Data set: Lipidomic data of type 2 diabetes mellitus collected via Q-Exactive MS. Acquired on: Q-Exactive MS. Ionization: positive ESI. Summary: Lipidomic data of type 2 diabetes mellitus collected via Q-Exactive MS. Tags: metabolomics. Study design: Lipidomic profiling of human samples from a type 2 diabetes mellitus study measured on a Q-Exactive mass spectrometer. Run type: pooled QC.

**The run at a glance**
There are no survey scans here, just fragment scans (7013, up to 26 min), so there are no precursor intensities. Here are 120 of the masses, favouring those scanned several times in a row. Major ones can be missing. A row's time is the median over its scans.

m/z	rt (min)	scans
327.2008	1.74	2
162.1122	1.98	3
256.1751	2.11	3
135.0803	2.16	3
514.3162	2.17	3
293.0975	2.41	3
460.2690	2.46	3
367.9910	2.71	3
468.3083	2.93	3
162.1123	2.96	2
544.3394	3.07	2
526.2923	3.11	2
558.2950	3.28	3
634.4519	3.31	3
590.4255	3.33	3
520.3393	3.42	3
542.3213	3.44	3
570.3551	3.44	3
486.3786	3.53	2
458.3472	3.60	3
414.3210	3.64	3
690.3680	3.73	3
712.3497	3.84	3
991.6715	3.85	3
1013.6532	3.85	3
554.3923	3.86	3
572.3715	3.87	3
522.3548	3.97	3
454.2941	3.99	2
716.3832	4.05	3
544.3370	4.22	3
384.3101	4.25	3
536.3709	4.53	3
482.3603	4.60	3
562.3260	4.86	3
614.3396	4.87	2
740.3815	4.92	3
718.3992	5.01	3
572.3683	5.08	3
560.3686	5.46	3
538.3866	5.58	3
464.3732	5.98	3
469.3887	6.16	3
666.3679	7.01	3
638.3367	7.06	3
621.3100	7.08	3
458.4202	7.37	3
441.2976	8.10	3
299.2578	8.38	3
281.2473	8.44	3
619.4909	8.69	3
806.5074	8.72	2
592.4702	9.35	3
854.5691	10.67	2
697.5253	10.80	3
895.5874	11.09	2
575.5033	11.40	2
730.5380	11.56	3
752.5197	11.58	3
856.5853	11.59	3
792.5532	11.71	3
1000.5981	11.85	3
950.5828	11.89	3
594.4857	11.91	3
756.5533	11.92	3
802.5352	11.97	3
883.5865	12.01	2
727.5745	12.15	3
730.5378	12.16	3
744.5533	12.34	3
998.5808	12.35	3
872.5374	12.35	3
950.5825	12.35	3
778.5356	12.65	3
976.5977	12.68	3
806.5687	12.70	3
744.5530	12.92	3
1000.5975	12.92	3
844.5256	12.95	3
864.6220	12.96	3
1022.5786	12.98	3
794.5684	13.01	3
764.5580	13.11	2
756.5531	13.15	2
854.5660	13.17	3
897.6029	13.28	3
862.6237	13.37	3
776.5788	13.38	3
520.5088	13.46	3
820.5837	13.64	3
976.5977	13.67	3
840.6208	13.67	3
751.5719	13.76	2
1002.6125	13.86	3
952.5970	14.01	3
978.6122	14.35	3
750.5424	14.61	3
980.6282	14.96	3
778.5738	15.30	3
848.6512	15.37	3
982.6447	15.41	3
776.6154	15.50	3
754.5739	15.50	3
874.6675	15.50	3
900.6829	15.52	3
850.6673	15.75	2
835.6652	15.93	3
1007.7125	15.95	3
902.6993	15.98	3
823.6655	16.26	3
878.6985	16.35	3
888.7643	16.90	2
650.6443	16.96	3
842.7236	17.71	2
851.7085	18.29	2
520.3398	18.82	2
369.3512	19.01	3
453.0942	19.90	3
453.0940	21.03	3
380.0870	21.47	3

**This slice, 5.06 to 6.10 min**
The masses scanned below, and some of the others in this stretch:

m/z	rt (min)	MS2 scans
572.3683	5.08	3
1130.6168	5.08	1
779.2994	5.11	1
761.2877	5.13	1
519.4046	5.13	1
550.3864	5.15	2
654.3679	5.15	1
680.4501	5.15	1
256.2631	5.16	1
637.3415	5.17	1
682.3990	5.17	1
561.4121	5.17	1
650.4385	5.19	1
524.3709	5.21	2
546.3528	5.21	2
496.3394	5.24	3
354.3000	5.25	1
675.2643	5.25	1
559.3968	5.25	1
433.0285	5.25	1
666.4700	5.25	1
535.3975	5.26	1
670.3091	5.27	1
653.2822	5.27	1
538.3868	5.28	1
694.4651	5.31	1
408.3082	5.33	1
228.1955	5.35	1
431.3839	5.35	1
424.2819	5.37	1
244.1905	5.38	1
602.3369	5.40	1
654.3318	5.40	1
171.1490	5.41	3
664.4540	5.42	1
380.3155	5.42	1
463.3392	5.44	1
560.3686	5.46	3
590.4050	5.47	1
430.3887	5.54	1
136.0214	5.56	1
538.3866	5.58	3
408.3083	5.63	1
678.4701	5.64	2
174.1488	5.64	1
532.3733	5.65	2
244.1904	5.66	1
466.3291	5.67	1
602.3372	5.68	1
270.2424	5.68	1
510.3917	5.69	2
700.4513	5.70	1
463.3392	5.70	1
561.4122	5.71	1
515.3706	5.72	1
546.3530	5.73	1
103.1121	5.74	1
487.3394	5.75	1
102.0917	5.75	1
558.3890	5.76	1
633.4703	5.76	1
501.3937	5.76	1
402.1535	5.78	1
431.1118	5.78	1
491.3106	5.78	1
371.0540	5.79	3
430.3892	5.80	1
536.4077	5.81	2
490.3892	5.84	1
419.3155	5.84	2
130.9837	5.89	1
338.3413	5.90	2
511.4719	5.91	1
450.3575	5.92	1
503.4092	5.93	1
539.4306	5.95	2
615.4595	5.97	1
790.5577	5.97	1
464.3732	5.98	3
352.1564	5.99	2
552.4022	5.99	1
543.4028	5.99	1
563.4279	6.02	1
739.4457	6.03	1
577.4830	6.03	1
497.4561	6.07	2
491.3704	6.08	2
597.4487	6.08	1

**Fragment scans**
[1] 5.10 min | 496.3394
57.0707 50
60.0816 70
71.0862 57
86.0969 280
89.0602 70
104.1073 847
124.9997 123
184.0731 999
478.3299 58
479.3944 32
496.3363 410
Lipid: LPC 16:0 (C24H50NO7P, [M+H]+). Branching and the place of the chain on the backbone are not determined.
Annotated peaks:
496.3363 C24H51NO7P+ (precursor)
478.3299 C24H49NO6P+
184.0731 C5H15NO4P+
124.9997 C2H6O4P+
104.1073 C5H14NO+
86.0969 C5H12N+
71.0862 C5H11+
60.0816 C3H10N+
57.0707 C4H9+

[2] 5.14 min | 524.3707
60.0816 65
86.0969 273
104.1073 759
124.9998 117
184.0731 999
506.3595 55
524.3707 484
Lipid: LPC 18:0 (C26H54NO7P, [M+H]+). Branching and the place of the chain on the backbone are not determined.
Annotated peaks:
524.3707 C26H55NO7P+ (precursor)
184.0731 C5H15NO4P+
124.9998 C2H6O4P+
104.1073 C5H14NO+
86.0969 C5H12N+
60.0816 C3H10N+

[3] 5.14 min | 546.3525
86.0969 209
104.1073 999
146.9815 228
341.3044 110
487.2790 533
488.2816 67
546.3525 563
Composition C26H54NNaO7P+; not identified further. Estimated probability 1.00.
Annotated peaks:
546.3525 C26H54NNaO7P+ (precursor)
146.9815 C2H5NaO4P+
104.1073 C5H14NO+
86.0969 C5H12N+

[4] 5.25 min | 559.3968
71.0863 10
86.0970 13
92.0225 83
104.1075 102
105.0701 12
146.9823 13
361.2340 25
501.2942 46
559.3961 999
By mass alone: 105.0701 C8H9+, 104.1075 C5H14NO+, 86.0970 C5H12N+.

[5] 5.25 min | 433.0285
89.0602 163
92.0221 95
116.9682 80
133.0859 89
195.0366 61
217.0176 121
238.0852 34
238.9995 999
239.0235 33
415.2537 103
By mass alone: 133.0859 C6H13O3+, 89.0602 C4H9O2+.

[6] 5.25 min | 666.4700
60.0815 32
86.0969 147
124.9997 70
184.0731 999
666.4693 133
Tentatively the lipid PC 26:0;O (C34H68NO9P, [M+H]+). Estimated probability 0.55.
Annotated peaks:
666.4693 C34H69NO9P+ (precursor)
184.0731 C5H15NO4P+
124.9997 C2H6O4P+
86.0969 C5H12N+

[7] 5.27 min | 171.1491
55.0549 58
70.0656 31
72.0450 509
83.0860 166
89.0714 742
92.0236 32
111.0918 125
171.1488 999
Ion C9H19N2O+, likely [M+H]+ of C9H18N2O; structure open. Estimated probability 0.92.
Ranked candidates for C9H18N2O [M+H]+:
3-Cyclohexyl-1,1-dimethylurea, CN(C)C(=O)NC1CCCCC1, p=28%
something else, p=72%
Annotated peaks:
171.1488 C9H19N2O+ (precursor)
111.0918 C6H11N2+
89.0714 C3H9N2O+
83.0860 C6H11+
72.0450 C3H6NO+
70.0656 C4H8N+
55.0549 C4H7+

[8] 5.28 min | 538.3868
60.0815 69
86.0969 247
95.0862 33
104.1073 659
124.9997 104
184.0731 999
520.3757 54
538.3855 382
Lipid: LPC 19:0 (C27H56NO7P, [M+H]+). Branching and the place of the chain on the backbone are not determined.
Annotated peaks:
538.3855 C27H57NO7P+ (precursor)
184.0731 C5H15NO4P+
124.9997 C2H6O4P+
104.1073 C5H14NO+
86.0969 C5H12N+
60.0815 C3H10N+

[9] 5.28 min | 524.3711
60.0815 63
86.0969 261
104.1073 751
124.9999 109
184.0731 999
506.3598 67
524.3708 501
LPC 18:0, C26H54NO7P, [M+H]+; lysophosphatidylcholine by its class-specific fragments. The spectrum gives chain length, not branching or attachment site.
Annotated peaks:
524.3708 C26H55NO7P+ (precursor)
184.0731 C5H15NO4P+
124.9999 C2H6O4P+
104.1073 C5H14NO+
86.0969 C5H12N+
60.0815 C3H10N+

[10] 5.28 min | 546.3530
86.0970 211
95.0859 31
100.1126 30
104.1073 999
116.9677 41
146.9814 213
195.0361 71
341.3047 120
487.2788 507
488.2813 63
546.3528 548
LPC 18:0, C26H54NO7P, [M+Na]+ (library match).
Annotated peaks:
546.3528 C26H54NNaO7P+ (precursor)
146.9814 C2H5NaO4P+
104.1073 C5H14NO+
95.0859 C7H11+
86.0970 C5H12N+

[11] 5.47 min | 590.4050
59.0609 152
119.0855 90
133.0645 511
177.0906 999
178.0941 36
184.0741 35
By mass alone: 119.0855 C9H11+, 59.0609 C2H7N2+.

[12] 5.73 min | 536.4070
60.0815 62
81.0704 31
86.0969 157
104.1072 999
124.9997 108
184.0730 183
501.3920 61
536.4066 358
Probably LPC O-20:1, C28H58NO6P, as [M+H]+. Estimated probability 0.85.
Annotated peaks:
536.4066 C28H59NO6P+ (precursor)
184.0730 C5H15NO4P+
124.9997 C2H6O4P+
104.1072 C5H14NO+
86.0969 C5H12N+
60.0815 C3H10N+

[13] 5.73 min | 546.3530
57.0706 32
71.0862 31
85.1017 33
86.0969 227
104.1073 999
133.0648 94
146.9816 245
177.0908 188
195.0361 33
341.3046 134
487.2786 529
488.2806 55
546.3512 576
Ion C26H54NNaO7P+, likely [M+Na]+ of C26H54NO7P; structure open. Estimated probability 0.97. Likely class: Glycerophospholipids.
Annotated peaks:
546.3512 C26H54NNaO7P+ (precursor)
177.0908 C11H13O2+
146.9816 C2H5NaO4P+
133.0648 C9H9O+
104.1073 C5H14NO+
86.0969 C5H12N+

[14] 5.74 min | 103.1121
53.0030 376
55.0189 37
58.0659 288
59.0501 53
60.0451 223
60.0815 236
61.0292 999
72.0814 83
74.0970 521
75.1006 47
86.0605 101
By mass alone: 74.0970 C4H12N+, 72.0814 C4H10N+.

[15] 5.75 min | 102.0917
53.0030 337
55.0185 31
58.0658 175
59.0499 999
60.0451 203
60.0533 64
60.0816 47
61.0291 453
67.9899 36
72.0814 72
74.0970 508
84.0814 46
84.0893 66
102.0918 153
Tentative composition C5H12NO+. Estimated probability 0.90.
Annotated peaks:
102.0918 C5H12NO+ (precursor)
84.0814 C5H10N+
74.0970 C4H12N+
72.0814 C4H10N+
60.0816 C3H10N+
60.0451 C2H6NO+
59.0499 C3H7O+
58.0658 C3H8N+

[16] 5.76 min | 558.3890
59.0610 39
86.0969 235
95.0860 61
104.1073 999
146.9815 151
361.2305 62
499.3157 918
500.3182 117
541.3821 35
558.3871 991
Elutes with scan 12, and together they fit one molecule, C28H58NO6P, as [M+H]+ there and [M+Na]+ here. From this scan alone: By mass alone: 104.1073 C5H14NO+, 95.0860 C7H11+, 86.0969 C5H12N+.

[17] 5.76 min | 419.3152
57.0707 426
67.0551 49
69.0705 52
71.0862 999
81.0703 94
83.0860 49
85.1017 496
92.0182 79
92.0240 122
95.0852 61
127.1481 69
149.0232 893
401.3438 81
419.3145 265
Ion C26H43O4+, likely [M+H]+ of C26H42O4; structure open. Estimated probability 0.96.
Annotated peaks:
419.3145 C26H43O4+ (precursor)
149.0232 C8H5O3+
127.1481 C9H19+
95.0852 C7H11+
85.1017 C6H13+
83.0860 C6H11+
81.0703 C6H9+
71.0862 C5H11+
69.0705 C5H9+
67.0551 C5H7+
57.0707 C4H9+

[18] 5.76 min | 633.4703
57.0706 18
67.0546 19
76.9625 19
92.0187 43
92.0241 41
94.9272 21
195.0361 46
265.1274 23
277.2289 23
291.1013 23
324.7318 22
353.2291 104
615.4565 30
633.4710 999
By mass alone: 92.0241 C4H2N3+, 67.0546 C5H7+.

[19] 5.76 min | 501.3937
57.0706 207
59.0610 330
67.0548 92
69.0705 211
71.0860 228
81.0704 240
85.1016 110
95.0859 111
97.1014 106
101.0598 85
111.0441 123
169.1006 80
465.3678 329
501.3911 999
By mass alone: 111.0441 C6H7O2+, 101.0598 C5H9O2+, 97.1014 C7H13+, 95.0859 C7H11+, 85.1016 C6H13+, 81.0704 C6H9+, 71.0860 C5H11+, 69.0705 C5H9+, 67.0548 C5H7+, 59.0610 C2H7N2+.

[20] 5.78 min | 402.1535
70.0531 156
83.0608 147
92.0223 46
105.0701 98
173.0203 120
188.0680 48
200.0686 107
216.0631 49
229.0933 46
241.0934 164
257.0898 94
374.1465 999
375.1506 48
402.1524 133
By mass alone: 105.0701 C8H9+, 83.0608 C4H7N2+.

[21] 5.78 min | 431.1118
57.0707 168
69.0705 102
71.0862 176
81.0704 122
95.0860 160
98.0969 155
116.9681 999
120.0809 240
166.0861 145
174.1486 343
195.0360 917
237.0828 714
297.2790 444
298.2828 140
By mass alone: 120.0809 C8H10N+, 98.0969 C6H12N+, 95.0860 C7H11+, 81.0704 C6H9+, 69.0705 C5H9+.

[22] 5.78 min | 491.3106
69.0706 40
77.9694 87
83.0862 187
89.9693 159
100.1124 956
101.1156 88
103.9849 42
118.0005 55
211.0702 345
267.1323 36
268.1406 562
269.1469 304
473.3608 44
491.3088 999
By mass alone: 100.1124 C6H14N+, 83.0862 C6H11+.

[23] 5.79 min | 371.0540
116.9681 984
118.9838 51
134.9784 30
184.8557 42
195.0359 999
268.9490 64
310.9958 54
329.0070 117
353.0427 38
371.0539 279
Reads as metal adduct ion. Estimated probability 0.78.

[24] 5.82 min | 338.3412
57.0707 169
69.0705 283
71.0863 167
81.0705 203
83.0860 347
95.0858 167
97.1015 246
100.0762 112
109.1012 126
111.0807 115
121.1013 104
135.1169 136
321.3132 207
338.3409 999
Tentatively the lipid FA 22:1 amide (C22H43NO, [M+H]+). Estimated probability 0.58.
Annotated peaks:
338.3409 C22H44NO+ (precursor)
135.1169 C10H15+
121.1013 C9H13+
111.0807 C7H11O+
109.1012 C8H13+
100.0762 C5H10NO+
97.1015 C7H13+
95.0858 C7H11+
83.0860 C6H11+
81.0705 C6H9+
71.0863 C5H11+
69.0705 C5H9+
57.0707 C4H9+

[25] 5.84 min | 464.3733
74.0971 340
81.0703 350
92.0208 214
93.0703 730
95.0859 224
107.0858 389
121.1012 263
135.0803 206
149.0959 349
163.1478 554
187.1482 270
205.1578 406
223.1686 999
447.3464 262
Tentative composition C28H50NO4+. Estimated probability 0.50.
Annotated peaks:
187.1482 C14H19+
163.1478 C12H19+
149.0959 C10H13O+
135.0803 C9H11O+
121.1012 C9H13+
107.0858 C8H11+
95.0859 C7H11+
93.0703 C7H9+
81.0703 C6H9+
74.0971 C4H12N+

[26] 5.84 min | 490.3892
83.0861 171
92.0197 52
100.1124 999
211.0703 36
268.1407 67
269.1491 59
Tentative formulas, best first: C30H52NO4+, score 0.69. If right, neutral C30H51NO4, [M+H]+. Under C30H52NO4+: fragment formulas: 100.1124 C6H14N+, 83.0861 C6H11+.

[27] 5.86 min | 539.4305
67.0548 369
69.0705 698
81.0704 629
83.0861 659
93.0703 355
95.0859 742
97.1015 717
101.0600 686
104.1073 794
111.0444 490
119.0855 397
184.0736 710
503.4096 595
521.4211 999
Neutral losses: H2O to 521.4211. By mass alone: 119.0855 C9H11+, 111.0444 C6H7O2+, 104.1073 C5H14NO+, 101.0600 C5H9O2+, 97.1015 C7H13+, 95.0859 C7H11+, 93.0703 C7H9+, 83.0861 C6H11+, 81.0704 C6H9+, 69.0705 C5H9+, 67.0548 C5H7+.

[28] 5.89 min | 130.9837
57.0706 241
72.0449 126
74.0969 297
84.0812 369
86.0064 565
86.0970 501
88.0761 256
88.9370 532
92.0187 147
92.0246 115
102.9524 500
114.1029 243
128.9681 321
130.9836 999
Neutral losses: C2H4 to 102.9524, C3H6 to 88.9370.

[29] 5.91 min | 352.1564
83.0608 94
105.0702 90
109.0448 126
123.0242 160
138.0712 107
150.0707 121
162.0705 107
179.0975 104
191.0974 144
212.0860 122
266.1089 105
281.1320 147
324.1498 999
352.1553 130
By mass alone: 105.0702 C8H9+, 83.0608 C4H7N2+.

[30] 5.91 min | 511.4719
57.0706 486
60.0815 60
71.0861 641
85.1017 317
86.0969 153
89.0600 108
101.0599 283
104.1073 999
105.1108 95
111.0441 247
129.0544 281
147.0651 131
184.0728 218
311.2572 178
By mass alone: 111.0441 C6H7O2+, 104.1073 C5H14NO+, 101.0599 C5H9O2+, 89.0600 C4H9O2+, 86.0969 C5H12N+, 85.1017 C6H13+, 71.0861 C5H11+.

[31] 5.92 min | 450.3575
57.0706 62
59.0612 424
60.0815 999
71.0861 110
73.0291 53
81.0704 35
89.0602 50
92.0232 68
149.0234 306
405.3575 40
By mass alone: 149.0234 C8H5O3+, 89.0602 C4H9O2+, 73.0291 C3H5O2+, 71.0861 C5H11+.

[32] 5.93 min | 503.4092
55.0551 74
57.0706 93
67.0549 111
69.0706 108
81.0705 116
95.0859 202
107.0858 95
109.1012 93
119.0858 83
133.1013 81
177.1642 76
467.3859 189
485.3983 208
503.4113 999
Composition C32H55O4+; not identified further. Estimated probability 0.98.
Annotated peaks:
503.4113 C32H55O4+ (precursor)
177.1642 C13H21+
133.1013 C10H13+
119.0858 C9H11+
109.1012 C8H13+
107.0858 C8H11+
95.0859 C7H11+
81.0705 C6H9+
69.0706 C5H9+
67.0549 C5H7+
57.0706 C4H9+
55.0551 C4H7+

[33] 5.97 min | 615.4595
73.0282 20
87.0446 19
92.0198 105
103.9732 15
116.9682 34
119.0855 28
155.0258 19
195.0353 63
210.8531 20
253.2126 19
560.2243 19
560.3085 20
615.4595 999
Tentative composition C36H64NaO6+. This scan alone may not settle the call.

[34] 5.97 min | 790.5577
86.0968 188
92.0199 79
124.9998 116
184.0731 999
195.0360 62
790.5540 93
Tentatively the lipid PC 34:2;O2 (C42H80NO10P, [M+H]+). Estimated probability 0.63.
Annotated peaks:
790.5540 C42H81NO10P+ (precursor)
184.0731 C5H15NO4P+
124.9998 C2H6O4P+
86.0968 C5H12N+

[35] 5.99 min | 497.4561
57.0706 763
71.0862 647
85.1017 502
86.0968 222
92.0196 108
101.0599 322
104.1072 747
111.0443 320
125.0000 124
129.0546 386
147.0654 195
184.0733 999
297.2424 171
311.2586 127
By mass alone: 147.0654 C6H11O4+, 129.0546 C6H9O3+, 111.0443 C6H7O2+, 104.1072 C5H14NO+, 101.0599 C5H9O2+, 86.0968 C5H12N+, 85.1017 C6H13+, 71.0862 C5H11+.

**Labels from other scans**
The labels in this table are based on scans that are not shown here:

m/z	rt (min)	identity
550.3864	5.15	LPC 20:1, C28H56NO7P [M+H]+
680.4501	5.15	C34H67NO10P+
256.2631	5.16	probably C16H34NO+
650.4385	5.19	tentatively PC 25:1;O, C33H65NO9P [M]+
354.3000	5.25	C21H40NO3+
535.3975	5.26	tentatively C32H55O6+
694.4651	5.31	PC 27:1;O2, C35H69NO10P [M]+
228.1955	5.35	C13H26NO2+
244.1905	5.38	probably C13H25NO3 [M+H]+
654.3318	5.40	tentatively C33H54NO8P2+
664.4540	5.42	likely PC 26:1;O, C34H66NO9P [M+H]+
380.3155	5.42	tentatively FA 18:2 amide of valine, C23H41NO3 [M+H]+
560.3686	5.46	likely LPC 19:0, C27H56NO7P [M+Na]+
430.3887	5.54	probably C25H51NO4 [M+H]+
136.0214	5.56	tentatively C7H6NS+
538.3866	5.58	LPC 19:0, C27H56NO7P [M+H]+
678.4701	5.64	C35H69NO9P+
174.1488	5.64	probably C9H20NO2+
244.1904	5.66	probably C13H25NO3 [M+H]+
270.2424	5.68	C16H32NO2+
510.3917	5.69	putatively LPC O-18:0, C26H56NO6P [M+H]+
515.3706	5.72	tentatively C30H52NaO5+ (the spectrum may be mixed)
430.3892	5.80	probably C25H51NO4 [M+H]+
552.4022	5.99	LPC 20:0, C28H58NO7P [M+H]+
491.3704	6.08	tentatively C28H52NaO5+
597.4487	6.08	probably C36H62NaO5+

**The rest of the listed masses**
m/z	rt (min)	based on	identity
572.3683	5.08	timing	probably [M+Na]+ of the molecule that gives 550.3864 (LPC 20:1)
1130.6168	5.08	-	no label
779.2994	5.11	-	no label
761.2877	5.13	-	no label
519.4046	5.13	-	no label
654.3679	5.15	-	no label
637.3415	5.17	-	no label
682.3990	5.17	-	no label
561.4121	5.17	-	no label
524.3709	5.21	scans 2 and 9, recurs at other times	LPC 18:0, C26H54NO7P [M+H]+ (perhaps background, or a peak's tail)
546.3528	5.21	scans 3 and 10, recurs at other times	putatively LPC 18:0, C26H54NO7P [M+Na]+ (perhaps background, or a peak's tail)
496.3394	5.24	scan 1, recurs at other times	LPC 16:0, C24H50NO7P [M+H]+ (perhaps background, or a peak's tail)
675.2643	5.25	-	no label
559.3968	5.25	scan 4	no label
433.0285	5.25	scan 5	no label
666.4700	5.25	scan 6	tentatively PC 26:0;O, C34H68NO9P [M+H]+
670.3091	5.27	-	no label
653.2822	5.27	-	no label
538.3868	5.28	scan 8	LPC 19:0, C27H56NO7P [M+H]+
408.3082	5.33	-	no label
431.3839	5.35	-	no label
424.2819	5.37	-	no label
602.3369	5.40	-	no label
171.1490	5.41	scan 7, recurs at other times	probably C9H18N2O [M+H]+ (perhaps background, or a peak's tail)
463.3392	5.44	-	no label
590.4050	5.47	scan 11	no label
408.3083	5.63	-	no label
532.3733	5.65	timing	probably [M+Na]+ of the molecule that gives 510.3917 (putatively LPC O-18:0)
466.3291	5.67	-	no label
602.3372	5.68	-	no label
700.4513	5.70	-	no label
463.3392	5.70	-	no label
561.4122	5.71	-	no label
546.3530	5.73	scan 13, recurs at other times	probably C26H54NO7P [M+Na]+ (perhaps background, or a peak's tail)
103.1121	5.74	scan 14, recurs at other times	no label (perhaps background, or a peak's tail)
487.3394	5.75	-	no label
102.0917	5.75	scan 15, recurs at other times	tentatively C5H12NO+ (perhaps background, or a peak's tail)
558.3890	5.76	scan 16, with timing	probably [M+Na]+ of the molecule that gives 536.4077 (likely LPC O-20:1)
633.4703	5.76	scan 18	no label
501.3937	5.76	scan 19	no label
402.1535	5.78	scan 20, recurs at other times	no label (perhaps background, or a peak's tail)
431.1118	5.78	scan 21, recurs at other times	no label (perhaps background, or a peak's tail)
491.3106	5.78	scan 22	no label
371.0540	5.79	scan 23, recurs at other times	probably a metal adduct ion (perhaps background, or a peak's tail)
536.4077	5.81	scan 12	likely LPC O-20:1, C28H58NO6P [M+H]+
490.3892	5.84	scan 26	no label
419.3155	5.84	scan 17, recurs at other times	probably C26H42O4 [M+H]+ (perhaps background, or a peak's tail)
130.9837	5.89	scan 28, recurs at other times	no label (perhaps background, or a peak's tail)
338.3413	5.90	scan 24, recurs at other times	tentatively FA 22:1 amide, C22H43NO [M+H]+, usually a lab contaminant (perhaps background, or a peak's tail)
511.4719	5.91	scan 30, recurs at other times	no label (perhaps background, or a peak's tail)
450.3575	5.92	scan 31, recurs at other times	no label (perhaps background, or a peak's tail)
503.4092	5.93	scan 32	C32H55O4+
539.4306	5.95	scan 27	no label
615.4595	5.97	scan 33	tentatively C36H64NaO6+
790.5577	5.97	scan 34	tentatively PC 34:2;O2, C42H80NO10P [M+H]+
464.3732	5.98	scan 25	tentatively C28H50NO4+
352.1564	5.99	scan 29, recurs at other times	no label (perhaps background, or a peak's tail)
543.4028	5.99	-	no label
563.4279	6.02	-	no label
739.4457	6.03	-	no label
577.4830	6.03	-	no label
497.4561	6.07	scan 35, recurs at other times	no label (perhaps background, or a peak's tail)

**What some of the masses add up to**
- At 5.15 min, 2 masses probably come from one molecule, LPC 20:1 (C28H56NO7P): 550.3864 [M+H]+ and 572.3683 [M+Na]+.
- At 5.69 min, 2 masses probably come from one molecule, putatively LPC O-18:0 (C26H56NO6P): 510.3917 [M+H]+ and 532.3733 [M+Na]+.
- At 5.81 min, 2 masses probably come from one molecule, likely LPC O-20:1 (C28H58NO6P): 536.4077 [M+H]+ and 558.3890 [M+Na]+.